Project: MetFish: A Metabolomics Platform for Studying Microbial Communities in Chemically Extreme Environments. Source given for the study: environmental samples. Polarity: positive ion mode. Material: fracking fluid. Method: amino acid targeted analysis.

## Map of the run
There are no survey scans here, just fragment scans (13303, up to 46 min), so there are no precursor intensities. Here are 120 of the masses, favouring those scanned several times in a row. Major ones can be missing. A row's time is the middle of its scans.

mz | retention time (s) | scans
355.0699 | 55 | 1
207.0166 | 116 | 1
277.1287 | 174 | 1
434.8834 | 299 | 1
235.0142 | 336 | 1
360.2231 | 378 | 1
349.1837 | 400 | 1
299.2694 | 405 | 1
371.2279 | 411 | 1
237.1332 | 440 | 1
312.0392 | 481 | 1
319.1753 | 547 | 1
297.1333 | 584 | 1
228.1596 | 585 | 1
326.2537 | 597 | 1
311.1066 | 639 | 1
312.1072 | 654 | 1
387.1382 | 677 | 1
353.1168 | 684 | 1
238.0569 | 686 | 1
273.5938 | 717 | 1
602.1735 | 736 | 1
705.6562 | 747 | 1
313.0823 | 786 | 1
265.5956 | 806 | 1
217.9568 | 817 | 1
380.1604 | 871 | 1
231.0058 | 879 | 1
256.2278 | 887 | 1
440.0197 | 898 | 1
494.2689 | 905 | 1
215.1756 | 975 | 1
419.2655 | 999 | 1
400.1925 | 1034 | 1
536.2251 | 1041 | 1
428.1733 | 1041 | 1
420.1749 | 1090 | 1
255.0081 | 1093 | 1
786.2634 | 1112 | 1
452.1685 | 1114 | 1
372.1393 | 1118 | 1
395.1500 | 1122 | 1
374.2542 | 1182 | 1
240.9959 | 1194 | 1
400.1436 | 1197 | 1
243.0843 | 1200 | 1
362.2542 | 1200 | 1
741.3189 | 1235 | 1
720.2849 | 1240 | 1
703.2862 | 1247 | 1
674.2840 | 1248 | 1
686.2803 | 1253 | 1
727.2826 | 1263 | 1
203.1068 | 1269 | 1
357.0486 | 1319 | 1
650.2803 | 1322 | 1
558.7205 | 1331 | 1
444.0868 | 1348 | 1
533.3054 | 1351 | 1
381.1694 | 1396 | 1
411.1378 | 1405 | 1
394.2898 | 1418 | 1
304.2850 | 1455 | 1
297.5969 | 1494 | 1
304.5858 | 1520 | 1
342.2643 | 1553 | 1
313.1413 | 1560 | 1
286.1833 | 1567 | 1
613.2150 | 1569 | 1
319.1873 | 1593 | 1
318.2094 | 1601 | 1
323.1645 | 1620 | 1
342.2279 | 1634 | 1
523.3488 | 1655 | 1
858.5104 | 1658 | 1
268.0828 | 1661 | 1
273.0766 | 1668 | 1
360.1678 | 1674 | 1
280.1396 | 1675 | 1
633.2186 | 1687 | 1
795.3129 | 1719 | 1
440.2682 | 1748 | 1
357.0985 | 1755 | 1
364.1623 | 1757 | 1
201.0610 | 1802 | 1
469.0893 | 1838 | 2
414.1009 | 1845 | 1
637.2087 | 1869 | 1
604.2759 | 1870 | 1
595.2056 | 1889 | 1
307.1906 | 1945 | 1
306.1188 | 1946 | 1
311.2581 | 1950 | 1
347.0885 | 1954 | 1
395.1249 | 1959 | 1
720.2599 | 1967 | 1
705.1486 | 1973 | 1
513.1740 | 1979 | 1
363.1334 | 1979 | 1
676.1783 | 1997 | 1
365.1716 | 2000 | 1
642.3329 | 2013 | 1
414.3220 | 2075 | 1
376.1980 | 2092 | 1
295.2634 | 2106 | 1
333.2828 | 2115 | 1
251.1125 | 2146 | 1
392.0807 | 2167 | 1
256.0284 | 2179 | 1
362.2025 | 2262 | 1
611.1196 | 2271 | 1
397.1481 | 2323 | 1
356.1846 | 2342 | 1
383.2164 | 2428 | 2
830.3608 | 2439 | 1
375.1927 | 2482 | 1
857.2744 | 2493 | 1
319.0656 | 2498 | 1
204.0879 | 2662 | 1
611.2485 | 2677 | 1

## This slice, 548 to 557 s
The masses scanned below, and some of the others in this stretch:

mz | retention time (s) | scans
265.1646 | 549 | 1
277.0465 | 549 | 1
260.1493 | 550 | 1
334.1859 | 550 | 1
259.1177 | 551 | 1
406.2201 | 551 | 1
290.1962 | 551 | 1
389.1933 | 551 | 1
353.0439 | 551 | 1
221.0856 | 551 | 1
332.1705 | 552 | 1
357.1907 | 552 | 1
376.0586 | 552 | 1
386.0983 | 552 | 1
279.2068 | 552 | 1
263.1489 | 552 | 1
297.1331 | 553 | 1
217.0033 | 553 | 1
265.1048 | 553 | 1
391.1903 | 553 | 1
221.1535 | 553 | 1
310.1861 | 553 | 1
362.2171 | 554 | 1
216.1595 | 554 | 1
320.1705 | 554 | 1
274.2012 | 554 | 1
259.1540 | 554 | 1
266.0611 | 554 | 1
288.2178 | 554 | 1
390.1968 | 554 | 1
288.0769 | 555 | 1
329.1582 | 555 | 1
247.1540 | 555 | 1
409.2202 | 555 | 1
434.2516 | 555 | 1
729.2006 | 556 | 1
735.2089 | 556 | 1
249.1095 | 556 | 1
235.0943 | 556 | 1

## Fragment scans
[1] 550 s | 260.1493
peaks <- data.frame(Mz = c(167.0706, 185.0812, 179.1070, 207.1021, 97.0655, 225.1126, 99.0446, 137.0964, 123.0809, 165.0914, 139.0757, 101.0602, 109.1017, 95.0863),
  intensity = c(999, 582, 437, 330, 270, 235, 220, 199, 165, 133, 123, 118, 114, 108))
Composition C12H22NO5+; not identified further.

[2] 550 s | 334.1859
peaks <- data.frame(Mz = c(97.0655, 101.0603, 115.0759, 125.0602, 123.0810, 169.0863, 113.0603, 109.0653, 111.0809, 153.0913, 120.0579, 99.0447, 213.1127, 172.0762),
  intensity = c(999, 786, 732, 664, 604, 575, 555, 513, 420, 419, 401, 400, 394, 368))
Composition C15H28NO7+; not identified further.

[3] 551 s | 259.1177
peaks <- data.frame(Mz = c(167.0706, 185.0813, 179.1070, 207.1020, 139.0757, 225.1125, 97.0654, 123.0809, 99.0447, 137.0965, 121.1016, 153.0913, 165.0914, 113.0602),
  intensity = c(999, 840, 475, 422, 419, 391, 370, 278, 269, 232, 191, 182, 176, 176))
Likely formula C12H18O6 ([M+H]+, ion C12H19O6+).

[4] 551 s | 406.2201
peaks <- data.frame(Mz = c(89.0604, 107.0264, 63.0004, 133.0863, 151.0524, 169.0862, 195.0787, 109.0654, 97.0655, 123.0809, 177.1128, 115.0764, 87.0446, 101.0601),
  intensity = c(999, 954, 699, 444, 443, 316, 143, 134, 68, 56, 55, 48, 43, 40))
Likely OCCOCCOCCOCCOCCOCCOCCOCCCl (C16H33ClO8, [M+NH4]+).
Ranked candidates for C16H33ClO8 [M+NH4]+:
  OCCOCCOCCOCCOCCOCCOCCOCCCl (73%)
  other (27%)

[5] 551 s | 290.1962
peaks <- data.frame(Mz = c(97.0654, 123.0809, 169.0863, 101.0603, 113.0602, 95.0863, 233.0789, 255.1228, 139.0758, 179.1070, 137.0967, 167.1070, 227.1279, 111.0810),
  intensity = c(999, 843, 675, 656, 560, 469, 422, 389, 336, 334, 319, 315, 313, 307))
Likely formula C14H24O5 ([M+NH4]+, ion C14H28NO5+).

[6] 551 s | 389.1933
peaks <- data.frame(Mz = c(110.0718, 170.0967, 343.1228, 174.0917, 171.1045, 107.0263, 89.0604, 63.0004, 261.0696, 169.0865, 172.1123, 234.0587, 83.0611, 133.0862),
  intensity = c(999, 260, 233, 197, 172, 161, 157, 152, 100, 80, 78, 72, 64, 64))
Tentative composition C16H34ClO8+. This ion alone may not settle the call.

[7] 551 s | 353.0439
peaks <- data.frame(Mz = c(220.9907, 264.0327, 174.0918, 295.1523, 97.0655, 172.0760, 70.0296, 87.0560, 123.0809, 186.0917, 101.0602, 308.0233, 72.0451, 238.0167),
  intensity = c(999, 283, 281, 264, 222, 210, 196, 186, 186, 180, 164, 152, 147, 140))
Formula candidates: C14H13N2O7S+, score 0.42. Losses from the precursor: CH3NO to 308.0233. Low-mass fragments fit 123.0809 C8H11O+, 101.0602 C5H9O2+, 97.0655 C6H9O+, 87.0560 C3H7N2O+, 70.0296 C3H4NO+.

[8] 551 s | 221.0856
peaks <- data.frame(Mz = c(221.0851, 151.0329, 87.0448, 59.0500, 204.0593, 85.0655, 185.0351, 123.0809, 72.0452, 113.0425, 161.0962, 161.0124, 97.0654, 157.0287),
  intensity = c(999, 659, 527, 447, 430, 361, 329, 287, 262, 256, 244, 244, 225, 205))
Losses from the precursor: NH3 to 204.0593. Low-mass fragments fit 97.0654 C6H9O+, 87.0448 C4H7O2+, 85.0655 C5H9O+, 59.0500 C3H7O+.

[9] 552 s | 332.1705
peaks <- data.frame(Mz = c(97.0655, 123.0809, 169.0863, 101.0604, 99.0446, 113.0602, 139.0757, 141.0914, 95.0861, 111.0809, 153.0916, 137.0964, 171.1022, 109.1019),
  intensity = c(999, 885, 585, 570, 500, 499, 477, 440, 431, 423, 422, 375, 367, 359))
Likely formula C15H22O7 ([M+NH4]+, ion C15H26NO7+).

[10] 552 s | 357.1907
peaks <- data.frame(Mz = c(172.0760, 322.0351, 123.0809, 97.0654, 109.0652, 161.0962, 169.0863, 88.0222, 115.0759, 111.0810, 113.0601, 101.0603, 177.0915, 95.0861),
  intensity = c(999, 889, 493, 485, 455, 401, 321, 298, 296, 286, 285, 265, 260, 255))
Low-mass fragments fit 123.0809 C8H11O+, 115.0759 C6H11O2+, 111.0810 C7H11O+, 109.0652 C7H9O+, 97.0654 C6H9O+.

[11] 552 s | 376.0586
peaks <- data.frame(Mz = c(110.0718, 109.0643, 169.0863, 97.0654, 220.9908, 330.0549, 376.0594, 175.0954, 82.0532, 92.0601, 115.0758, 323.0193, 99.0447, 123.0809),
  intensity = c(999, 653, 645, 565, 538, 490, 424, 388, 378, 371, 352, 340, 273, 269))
Losses from the precursor: CH2O2 to 330.0549. Low-mass fragments fit 123.0809 C8H11O+, 115.0758 C6H11O2+, 110.0718 C5H8N3+, 99.0447 C5H7O2+, 97.0654 C6H9O+.

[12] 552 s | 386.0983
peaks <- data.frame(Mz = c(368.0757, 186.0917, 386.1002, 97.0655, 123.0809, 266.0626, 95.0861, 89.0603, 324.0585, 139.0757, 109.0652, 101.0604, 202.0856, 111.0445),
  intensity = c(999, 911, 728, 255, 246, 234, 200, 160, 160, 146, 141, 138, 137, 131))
Low-mass fragments fit 123.0809 C8H11O+, 109.0652 C7H9O+, 97.0655 C6H9O+, 95.0861 C7H11+, 89.0603 C4H9O2+.

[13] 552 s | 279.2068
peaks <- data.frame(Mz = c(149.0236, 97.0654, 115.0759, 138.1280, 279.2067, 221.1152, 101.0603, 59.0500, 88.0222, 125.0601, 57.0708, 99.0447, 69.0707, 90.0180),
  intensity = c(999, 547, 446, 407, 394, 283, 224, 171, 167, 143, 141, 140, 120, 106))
Low-mass fragments fit 138.1280 C9H16N+, 115.0759 C6H11O2+, 101.0603 C5H9O2+, 97.0654 C6H9O+, 59.0500 C3H7O+.

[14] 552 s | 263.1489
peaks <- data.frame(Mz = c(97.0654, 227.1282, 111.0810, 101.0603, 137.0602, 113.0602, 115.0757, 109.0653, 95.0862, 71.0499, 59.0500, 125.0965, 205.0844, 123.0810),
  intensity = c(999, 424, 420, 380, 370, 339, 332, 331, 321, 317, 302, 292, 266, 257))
Tentative composition C12H23O6+.

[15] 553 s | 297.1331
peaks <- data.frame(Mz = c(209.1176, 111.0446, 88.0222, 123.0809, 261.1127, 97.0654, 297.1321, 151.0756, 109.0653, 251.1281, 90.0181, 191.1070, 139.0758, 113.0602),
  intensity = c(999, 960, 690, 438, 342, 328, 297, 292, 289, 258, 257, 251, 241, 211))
Likely formula C15H20O6 ([M+H]+, ion C15H21O6+).

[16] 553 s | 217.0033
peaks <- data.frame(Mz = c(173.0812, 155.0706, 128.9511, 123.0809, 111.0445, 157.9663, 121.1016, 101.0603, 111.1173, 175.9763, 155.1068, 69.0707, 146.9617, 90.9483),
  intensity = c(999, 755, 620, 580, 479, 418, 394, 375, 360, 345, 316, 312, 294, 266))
No annotation.

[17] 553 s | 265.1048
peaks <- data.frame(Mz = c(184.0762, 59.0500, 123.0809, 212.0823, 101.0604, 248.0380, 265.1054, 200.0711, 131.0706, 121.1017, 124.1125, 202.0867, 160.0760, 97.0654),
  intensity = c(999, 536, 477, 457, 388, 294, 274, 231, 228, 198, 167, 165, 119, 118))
Low-mass fragments fit 123.0809 C8H11O+, 121.1017 C9H13+, 101.0604 C5H9O2+, 97.0654 C6H9O+, 59.0500 C3H7O+.

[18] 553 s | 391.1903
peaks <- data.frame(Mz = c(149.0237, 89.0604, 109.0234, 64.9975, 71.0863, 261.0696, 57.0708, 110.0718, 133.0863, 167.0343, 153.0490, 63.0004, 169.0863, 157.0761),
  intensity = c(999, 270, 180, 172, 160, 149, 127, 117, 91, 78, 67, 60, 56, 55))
Likely formula C25H26O4 ([M+H]+, ion C25H27O4+).

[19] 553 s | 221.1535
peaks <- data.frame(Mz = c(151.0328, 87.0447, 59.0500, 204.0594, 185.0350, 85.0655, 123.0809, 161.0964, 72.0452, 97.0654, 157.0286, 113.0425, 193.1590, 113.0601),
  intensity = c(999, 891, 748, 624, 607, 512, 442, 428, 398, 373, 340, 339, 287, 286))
Tentative composition C14H21O2+.
Ranked candidates for C14H20O2 [M+H]+:
  3,5-Di-tert-butyl-o-benzoquinone, CC(C)(C)C1=CC(=O)C(=O)C(C(C)(C)C)=C1 (15%)
  other (85%)

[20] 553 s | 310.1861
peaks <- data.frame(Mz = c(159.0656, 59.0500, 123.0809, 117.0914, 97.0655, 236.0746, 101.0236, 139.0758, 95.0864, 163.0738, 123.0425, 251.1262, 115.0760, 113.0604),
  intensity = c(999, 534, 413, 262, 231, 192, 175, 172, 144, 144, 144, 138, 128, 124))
Tentative composition C13H28NO7+. This ion alone may not settle the call.

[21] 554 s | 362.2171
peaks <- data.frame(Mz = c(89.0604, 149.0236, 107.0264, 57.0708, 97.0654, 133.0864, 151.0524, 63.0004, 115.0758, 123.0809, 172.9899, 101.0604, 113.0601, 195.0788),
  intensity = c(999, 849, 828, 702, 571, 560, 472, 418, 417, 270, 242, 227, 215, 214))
Low-mass fragments fit 133.0864 C6H13O3+, 115.0758 C6H11O2+, 97.0654 C6H9O+, 89.0604 C4H9O2+, 57.0708 C4H9+.

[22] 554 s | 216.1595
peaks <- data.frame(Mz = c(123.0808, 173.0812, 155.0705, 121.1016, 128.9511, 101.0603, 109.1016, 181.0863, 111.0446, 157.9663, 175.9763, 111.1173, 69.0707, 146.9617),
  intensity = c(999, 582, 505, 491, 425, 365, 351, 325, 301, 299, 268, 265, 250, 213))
Likely formula C11H18O3 ([M+NH4]+, ion C11H22NO3+).

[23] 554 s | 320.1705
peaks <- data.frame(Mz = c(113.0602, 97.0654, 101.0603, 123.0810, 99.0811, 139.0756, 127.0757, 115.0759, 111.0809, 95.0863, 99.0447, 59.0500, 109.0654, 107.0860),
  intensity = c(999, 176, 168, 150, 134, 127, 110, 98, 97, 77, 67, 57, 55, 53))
Likely formula C14H22O7 ([M+NH4]+, ion C14H26NO7+).

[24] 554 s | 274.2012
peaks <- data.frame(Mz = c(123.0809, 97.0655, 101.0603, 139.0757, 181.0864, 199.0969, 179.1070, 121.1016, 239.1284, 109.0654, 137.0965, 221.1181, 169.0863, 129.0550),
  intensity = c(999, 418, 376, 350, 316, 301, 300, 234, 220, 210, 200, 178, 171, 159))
Likely formula C14H24O4 ([M+NH4]+, ion C14H28NO4+).

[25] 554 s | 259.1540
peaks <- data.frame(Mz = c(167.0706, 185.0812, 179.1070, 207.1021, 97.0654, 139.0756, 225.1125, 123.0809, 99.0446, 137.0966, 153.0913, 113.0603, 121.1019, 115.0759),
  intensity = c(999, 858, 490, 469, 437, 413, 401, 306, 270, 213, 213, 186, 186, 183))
Tentative composition C13H23O5+. The call may need more than this one scan.

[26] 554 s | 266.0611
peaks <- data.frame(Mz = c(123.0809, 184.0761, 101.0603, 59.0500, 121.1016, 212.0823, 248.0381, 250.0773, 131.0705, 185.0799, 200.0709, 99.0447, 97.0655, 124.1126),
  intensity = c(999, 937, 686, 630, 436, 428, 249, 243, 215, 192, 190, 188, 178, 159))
Low-mass fragments fit 123.0809 C8H11O+, 99.0447 C5H7O2+, 97.0655 C6H9O+, 59.0500 C3H7O+.

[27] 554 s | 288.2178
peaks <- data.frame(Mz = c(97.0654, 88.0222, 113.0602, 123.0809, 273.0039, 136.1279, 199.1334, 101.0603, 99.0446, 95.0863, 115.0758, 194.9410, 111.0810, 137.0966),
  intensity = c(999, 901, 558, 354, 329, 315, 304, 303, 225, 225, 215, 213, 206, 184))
Tentative composition C15H30NO4+.

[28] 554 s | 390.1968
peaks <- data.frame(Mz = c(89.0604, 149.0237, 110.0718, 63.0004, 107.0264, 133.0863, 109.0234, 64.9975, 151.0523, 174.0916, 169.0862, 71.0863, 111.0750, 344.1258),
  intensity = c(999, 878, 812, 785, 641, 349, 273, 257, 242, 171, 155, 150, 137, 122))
Low-mass fragments fit 110.0718 C5H8N3+, 89.0604 C4H9O2+, 71.0863 C5H11+.

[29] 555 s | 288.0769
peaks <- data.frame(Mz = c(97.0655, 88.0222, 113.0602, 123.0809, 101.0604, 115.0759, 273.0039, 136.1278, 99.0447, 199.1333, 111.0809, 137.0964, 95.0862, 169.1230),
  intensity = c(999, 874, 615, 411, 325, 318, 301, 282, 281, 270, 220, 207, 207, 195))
Low-mass fragments fit 123.0809 C8H11O+, 115.0759 C6H11O2+, 113.0602 C6H9O2+, 101.0604 C5H9O2+, 97.0655 C6H9O+.

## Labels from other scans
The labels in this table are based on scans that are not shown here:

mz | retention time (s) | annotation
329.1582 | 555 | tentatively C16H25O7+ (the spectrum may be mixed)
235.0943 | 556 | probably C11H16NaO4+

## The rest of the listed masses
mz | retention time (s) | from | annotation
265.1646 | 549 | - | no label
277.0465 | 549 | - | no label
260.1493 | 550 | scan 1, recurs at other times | C12H22NO5+ (perhaps background, or a peak's tail)
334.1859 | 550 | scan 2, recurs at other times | C15H28NO7+ (perhaps background, or a peak's tail)
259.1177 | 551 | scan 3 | probably C12H18O6 [M+H]+
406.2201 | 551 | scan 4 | likely OCCOCCOCCOCCOCCOCCOCCOCCCl, C16H33ClO8 [M+NH4]+, usually a lab contaminant
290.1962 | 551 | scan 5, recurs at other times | probably C14H24O5 [M+NH4]+ (perhaps background, or a peak's tail)
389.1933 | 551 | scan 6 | tentatively C16H34ClO8+
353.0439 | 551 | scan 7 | no label
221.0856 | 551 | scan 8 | no label
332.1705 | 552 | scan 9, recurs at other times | probably C15H22O7 [M+NH4]+ (perhaps background, or a peak's tail)
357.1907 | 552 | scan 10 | no label
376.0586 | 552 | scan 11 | no label
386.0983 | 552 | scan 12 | no label
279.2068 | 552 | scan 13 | no label
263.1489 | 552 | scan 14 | tentatively C12H23O6+
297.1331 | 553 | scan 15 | probably C15H20O6 [M+H]+
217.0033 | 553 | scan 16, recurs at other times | no label (perhaps background, or a peak's tail)
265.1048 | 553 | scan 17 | no label
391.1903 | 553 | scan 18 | probably C25H26O4 [M+H]+
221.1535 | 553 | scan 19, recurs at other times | tentatively C14H21O2+ (perhaps background, or a peak's tail)
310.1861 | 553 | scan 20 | tentatively C13H28NO7+
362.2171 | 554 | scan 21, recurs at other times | no label (perhaps background, or a peak's tail)
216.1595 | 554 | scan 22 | probably C11H18O3 [M+NH4]+
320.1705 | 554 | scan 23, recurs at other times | probably C14H22O7 [M+NH4]+ (perhaps background, or a peak's tail)
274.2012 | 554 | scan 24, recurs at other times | probably C14H24O4 [M+NH4]+ (perhaps background, or a peak's tail)
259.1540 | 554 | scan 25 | tentatively C13H23O5+
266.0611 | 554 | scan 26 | no label
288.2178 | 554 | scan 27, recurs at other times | tentatively C15H30NO4+ (perhaps background, or a peak's tail)
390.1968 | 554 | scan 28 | no label
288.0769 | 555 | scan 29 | no label
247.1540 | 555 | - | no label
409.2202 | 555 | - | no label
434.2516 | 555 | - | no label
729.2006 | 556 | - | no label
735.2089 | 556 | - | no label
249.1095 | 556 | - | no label